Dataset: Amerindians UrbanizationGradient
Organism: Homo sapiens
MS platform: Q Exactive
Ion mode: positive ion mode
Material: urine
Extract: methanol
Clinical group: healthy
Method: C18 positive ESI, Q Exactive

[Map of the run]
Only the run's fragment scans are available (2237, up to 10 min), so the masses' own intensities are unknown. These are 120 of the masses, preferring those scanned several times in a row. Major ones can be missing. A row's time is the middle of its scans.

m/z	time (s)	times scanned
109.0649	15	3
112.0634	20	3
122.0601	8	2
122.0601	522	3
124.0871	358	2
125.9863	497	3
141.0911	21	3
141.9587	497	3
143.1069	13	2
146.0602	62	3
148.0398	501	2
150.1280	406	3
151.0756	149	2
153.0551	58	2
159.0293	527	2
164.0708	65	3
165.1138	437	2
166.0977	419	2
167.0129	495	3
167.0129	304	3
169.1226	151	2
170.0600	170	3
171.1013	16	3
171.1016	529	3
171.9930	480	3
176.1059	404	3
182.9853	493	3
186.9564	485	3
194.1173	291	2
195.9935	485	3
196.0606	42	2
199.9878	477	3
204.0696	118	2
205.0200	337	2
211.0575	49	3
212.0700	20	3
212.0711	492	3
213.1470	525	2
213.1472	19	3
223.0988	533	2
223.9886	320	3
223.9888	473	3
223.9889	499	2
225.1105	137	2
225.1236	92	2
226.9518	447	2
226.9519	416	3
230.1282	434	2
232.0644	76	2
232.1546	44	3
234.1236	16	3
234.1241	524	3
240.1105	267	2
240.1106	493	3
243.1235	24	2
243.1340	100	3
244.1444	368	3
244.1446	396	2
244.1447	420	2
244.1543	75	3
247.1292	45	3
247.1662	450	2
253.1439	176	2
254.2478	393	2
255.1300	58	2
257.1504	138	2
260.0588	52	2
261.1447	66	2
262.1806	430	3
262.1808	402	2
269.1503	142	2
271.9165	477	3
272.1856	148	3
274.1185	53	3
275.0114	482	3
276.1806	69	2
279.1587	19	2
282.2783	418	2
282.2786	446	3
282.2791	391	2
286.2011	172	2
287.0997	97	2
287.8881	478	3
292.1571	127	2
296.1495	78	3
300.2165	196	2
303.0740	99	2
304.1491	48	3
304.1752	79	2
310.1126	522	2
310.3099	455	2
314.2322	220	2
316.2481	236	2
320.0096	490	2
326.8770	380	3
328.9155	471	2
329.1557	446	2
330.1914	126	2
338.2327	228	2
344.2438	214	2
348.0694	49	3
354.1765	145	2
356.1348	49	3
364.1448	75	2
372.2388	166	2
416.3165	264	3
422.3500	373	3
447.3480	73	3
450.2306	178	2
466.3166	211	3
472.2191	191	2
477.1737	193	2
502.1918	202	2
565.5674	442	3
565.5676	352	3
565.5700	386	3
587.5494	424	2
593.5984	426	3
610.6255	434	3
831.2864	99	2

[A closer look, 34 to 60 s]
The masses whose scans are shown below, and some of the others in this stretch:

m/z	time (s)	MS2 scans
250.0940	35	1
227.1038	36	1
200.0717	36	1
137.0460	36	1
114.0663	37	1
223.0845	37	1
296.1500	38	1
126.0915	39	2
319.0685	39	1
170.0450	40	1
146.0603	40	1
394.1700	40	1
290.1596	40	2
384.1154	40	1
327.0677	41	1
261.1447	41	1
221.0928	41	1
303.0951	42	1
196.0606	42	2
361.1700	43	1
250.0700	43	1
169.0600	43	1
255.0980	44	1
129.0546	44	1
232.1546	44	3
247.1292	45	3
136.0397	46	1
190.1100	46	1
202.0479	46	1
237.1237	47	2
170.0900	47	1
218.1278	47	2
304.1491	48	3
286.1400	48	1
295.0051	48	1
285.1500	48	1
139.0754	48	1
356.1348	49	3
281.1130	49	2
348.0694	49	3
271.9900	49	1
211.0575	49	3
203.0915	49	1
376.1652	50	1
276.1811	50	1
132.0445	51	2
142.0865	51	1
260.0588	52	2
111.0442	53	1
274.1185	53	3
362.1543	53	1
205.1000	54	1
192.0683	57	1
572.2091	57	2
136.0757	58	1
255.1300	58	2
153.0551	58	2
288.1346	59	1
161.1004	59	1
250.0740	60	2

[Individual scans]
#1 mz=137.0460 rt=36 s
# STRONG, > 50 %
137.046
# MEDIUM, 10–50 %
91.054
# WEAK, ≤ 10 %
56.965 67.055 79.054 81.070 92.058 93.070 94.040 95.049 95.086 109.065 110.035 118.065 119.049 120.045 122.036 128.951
Losses from the precursor: HCN to 110.035. Ion C5H5N4O+, likely [M+H]+ of C5H4N4O; structure open.

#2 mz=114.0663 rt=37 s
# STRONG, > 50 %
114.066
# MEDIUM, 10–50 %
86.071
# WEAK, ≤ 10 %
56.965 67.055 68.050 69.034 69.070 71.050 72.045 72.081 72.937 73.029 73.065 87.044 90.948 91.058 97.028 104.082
Losses from the precursor: CO to 86.071. [M+H]+ of C4H7N3O; best candidate, uncertain: Creatinine, CN1CC(=O)NC1=N.

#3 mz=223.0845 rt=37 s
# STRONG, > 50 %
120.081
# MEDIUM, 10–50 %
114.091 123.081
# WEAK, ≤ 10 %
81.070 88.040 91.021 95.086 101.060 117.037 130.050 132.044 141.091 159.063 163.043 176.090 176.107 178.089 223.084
Ion formula probably C12H12N2NaO+. Another ion of the same compound would help confirm this.

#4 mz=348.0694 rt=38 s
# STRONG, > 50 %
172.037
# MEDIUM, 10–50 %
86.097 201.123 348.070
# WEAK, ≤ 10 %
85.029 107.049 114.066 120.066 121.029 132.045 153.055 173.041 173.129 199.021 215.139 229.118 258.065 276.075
Losses from the precursor: C6H8O6 to 172.037. Ion C14H15NNaO8+, likely [M+Na]+ of C14H15NO8; structure open. Likely class: Organooxygen compounds.
Candidates for C14H15NO8 [M+Na]+, with the chance of each: Dihyroxy-1H-indole glucuronide I, O=C(O)C1OC(Oc2cc3[nH]ccc3cc2O)C(O)C(O)C1O: 8%; O=C1Nc2ccccc2C1OC1OC(C(=O)O)C(O)C(O)C1O (in silico): 5%; not listed: 87%

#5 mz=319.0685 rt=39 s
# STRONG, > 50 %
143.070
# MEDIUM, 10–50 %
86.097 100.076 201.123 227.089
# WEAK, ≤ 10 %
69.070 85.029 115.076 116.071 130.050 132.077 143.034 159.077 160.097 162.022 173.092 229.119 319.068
Ion formula probably C13H16KN2O5+. Another ion of the same compound would help confirm this.

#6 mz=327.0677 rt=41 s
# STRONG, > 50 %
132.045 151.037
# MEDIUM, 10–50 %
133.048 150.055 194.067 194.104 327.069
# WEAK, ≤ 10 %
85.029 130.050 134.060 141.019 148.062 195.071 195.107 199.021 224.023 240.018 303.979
Losses from the precursor: C6H8O6 to 151.037. The ion is C12H16NaO9+. This scan alone may not settle the call. Some main peaks are unassigned, so the spectrum may be mixed.

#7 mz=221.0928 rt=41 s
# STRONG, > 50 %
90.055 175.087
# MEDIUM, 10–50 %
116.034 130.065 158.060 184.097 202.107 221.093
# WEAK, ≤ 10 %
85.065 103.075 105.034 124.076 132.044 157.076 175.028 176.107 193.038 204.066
Losses from the precursor: CH2O2 to 175.087. [M+H]+ of C11H12N2O3; best candidate, uncertain: Oxindolylalanine, NC(CC1C(=O)Nc2ccccc21)C(=O)O.
Candidates for C11H12N2O3 [M+H]+, with the chance of each: Oxindolylalanine, NC(CC1C(=O)Nc2ccccc21)C(=O)O: 55%; 2-(3-amino-2-oxo-3,4-dihydro-1H-quinolin-4-yl)acetic acid, NC1C(=O)Nc2ccccc2C1CC(=O)O: 4%; 2-amino-3-(3-hydroxyindol-3-yl)propanoic acid, NC(CC1(O)C=Nc2ccccc21)C(=O)O: 4%; O=C(O)C1CC2(O)c3ccccc3NC2N1: 4%; not listed: 33%

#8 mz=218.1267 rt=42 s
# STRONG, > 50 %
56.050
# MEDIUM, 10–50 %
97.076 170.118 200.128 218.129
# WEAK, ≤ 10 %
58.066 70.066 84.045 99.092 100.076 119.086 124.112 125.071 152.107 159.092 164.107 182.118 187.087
[M+H]+ of C12H15N3O; a weak lead is Noramidopyrine, CNc1c(C)n(C)n(-c2ccccc2)c1=O or something close to it.
Candidates for C12H15N3O [M+H]+, with the chance of each: Noramidopyrine, CNc1c(C)n(C)n(-c2ccccc2)c1=O: 16%; not listed: 84%

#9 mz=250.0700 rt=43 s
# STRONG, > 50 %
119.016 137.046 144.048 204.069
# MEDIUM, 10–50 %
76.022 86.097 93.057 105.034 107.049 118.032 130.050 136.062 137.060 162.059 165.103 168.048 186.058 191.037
By mass alone: 130.050 C5H8NO3+.

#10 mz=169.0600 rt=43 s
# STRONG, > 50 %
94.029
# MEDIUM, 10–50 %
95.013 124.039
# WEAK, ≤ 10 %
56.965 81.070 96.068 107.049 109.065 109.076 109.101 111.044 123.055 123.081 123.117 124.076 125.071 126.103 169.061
Losses from the precursor: CH3NO to 124.039, C2H5NO2 to 94.029. Ion C7H9N2O3+, likely [M+H]+ of C7H8N2O3; structure open.

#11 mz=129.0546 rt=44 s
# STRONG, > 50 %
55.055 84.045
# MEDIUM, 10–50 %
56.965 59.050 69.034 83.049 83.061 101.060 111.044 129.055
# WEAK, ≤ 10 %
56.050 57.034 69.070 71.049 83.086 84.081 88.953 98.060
Losses from the precursor: CO to 101.060, CH2O2 to 83.049, C2H4O2 to 69.034, C2H2O3 to 55.055. Ion C6H9O3+, likely [M+H]+ of C6H8O3; structure open.

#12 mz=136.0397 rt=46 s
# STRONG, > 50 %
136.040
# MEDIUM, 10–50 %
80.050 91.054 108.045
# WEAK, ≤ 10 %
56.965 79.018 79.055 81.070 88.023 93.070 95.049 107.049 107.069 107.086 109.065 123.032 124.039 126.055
Losses from the precursor: CO to 108.045. The ion is C7H6NO2+.

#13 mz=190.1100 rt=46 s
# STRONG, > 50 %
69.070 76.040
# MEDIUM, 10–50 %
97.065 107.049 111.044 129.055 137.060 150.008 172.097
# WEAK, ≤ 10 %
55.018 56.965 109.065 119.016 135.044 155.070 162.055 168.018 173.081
By mass alone: 69.070 C5H9+, 55.018 C3H3O+.

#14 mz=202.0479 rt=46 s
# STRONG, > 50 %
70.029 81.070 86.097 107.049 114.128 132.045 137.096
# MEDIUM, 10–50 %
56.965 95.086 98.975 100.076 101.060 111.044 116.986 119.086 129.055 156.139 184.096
By mass alone: 70.029 C3H4NO+.

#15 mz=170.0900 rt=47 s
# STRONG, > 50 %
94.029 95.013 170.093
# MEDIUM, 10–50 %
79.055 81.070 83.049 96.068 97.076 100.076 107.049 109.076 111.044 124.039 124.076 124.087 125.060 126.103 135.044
Ion C7H12N3O2+, likely [M+H]+ of C7H11N3O2; structure open.

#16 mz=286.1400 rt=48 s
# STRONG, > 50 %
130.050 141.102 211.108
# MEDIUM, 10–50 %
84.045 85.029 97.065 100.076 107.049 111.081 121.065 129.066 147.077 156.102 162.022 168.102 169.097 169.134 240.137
Losses from the precursor: C2H5NO2 to 211.108. Ion C12H20N3O5+, likely [M+H]+ of C12H19N3O5; structure open. Likely class: Carboxylic acids and derivatives.

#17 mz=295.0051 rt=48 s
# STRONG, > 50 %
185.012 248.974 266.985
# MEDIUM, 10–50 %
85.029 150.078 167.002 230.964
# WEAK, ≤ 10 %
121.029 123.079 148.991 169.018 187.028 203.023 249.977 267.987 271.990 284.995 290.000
By mass alone: 85.029 C4H5O2+. Ranked ion formulas (unconfirmed): C13H9Cl2N2O2+ 0.11.

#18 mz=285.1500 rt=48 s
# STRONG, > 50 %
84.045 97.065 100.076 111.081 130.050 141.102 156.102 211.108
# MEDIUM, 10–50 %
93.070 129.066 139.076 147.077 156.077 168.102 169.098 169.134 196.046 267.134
By mass alone: 93.070 C7H9+, 84.045 C4H6NO+. Possible markers: 84.045 (glutamate or glutamine fragment).

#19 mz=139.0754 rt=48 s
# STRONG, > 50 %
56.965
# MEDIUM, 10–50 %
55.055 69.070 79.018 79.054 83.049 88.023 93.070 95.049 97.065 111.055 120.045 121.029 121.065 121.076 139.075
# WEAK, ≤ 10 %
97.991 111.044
Losses from the precursor: H2O to 121.065, C2H2O to 97.065, CH2O2 to 93.070, C2H4O2 to 79.054. Ion C8H11O2+, likely [M+H]+ of C8H10O2; structure open.

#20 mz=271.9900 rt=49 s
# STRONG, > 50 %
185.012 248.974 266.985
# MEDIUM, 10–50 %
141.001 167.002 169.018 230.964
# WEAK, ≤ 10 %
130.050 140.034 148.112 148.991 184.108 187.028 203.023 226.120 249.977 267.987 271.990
Reads as metal adduct ion.

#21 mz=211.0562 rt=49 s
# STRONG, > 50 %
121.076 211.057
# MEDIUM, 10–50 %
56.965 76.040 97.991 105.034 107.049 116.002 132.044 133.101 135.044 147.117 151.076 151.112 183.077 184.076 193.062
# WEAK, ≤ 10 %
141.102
By mass alone: 76.040 C2H6NO2+.

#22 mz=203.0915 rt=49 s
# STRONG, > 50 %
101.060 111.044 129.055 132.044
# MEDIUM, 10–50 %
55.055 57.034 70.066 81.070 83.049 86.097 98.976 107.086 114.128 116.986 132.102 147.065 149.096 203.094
Losses from the precursor: C6H10O4 to 57.034. By mass alone: 149.096 C10H13O+, 81.070 C6H9+, 70.066 C4H8N+, 57.034 C3H5O+, 55.055 C4H7+. Possible markers: 70.066 (proline immonium).

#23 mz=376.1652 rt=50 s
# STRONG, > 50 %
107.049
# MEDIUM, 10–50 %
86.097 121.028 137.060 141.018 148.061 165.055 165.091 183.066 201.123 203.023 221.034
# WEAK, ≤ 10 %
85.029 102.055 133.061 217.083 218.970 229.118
By mass alone: 102.055 C4H8NO2+, 86.097 C5H12N+, 85.029 C4H5O2+. Possible markers: 86.097 (leucine or isoleucine immonium).

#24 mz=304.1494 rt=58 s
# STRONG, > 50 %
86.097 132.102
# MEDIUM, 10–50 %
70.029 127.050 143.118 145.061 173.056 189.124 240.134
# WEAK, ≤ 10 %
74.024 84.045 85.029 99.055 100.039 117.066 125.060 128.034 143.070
Ion C12H22N3O6+, likely [M+H]+ of C12H21N3O6; structure open. Likely class: Polypeptides.
Candidates for C12H21N3O6 [M+H]+, with the chance of each: Asp-Gly-Leu, CC(C)CC(NC(=O)CNC(=O)C(N)CC(=O)O)C(=O)O: 16%; Asp-Gly-Ile, CCC(C)C(NC(=O)CNC(=O)C(N)CC(=O)O)C(=O)O: 9%; not listed: 75%

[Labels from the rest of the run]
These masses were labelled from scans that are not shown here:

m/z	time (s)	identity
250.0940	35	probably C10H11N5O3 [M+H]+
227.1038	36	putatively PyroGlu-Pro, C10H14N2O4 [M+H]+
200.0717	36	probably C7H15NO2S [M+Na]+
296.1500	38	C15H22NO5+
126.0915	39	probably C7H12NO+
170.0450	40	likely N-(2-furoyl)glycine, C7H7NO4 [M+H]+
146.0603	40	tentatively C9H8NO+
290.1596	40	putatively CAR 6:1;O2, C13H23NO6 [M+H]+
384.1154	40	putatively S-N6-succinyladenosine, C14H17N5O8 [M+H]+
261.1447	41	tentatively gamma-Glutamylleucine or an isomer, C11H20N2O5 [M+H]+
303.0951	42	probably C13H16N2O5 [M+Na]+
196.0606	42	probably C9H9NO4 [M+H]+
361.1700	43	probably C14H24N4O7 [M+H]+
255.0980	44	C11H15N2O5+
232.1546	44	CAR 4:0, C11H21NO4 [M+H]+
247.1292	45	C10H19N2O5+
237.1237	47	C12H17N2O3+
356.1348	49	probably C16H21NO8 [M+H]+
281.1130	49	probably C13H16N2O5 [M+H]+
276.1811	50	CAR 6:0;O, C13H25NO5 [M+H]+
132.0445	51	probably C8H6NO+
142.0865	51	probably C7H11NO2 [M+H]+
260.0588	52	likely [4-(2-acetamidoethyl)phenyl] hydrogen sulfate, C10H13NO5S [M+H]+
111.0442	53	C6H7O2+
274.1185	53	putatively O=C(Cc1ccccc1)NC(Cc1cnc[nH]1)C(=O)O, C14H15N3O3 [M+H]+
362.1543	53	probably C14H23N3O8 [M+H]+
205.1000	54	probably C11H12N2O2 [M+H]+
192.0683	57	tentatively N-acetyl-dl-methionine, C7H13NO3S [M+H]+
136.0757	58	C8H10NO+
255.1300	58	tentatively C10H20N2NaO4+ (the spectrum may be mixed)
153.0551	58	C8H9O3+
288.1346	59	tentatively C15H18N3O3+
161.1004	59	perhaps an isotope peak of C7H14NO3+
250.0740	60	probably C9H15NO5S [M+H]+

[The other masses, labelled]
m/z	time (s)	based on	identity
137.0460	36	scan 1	probably C5H4N4O [M+H]+
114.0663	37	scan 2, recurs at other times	tentatively Creatinine, C4H7N3O [M+H]+ (perhaps background, or a peak's tail)
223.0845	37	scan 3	tentatively C12H12N2NaO+
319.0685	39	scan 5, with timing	probably [M+K]+ of the molecule that gives 303.0951 (C13H16N2O5)
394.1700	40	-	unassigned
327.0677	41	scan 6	probably C12H16NaO9+ (the spectrum may be mixed)
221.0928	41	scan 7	tentatively Oxindolylalanine, C11H12N2O3 [M+H]+
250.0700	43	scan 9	unassigned
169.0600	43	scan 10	probably C7H8N2O3 [M+H]+
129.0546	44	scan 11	probably C6H8O3 [M+H]+
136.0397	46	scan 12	probably C7H6NO2+
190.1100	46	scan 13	unassigned
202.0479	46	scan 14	unassigned
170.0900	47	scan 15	probably C7H11N3O2 [M+H]+
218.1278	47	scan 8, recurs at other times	tentatively Noramidopyrine or an isomer, C12H15N3O [M+H]+ (perhaps background, or a peak's tail)
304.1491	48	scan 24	probably C12H21N3O6 [M+H]+
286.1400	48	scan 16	probably C12H19N3O5 [M+H]+
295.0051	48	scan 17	unassigned
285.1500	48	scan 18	unassigned
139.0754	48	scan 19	probably C8H10O2 [M+H]+
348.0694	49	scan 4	probably C14H15NO8 [M+Na]+
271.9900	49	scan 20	probably a metal adduct ion
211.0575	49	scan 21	unassigned
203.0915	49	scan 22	unassigned
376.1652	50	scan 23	unassigned
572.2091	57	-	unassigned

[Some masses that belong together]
- At 42 s, 2 masses probably come from one molecule, C13H16N2O5: 303.0951 [M+Na]+ and 319.0685 [M+K]+.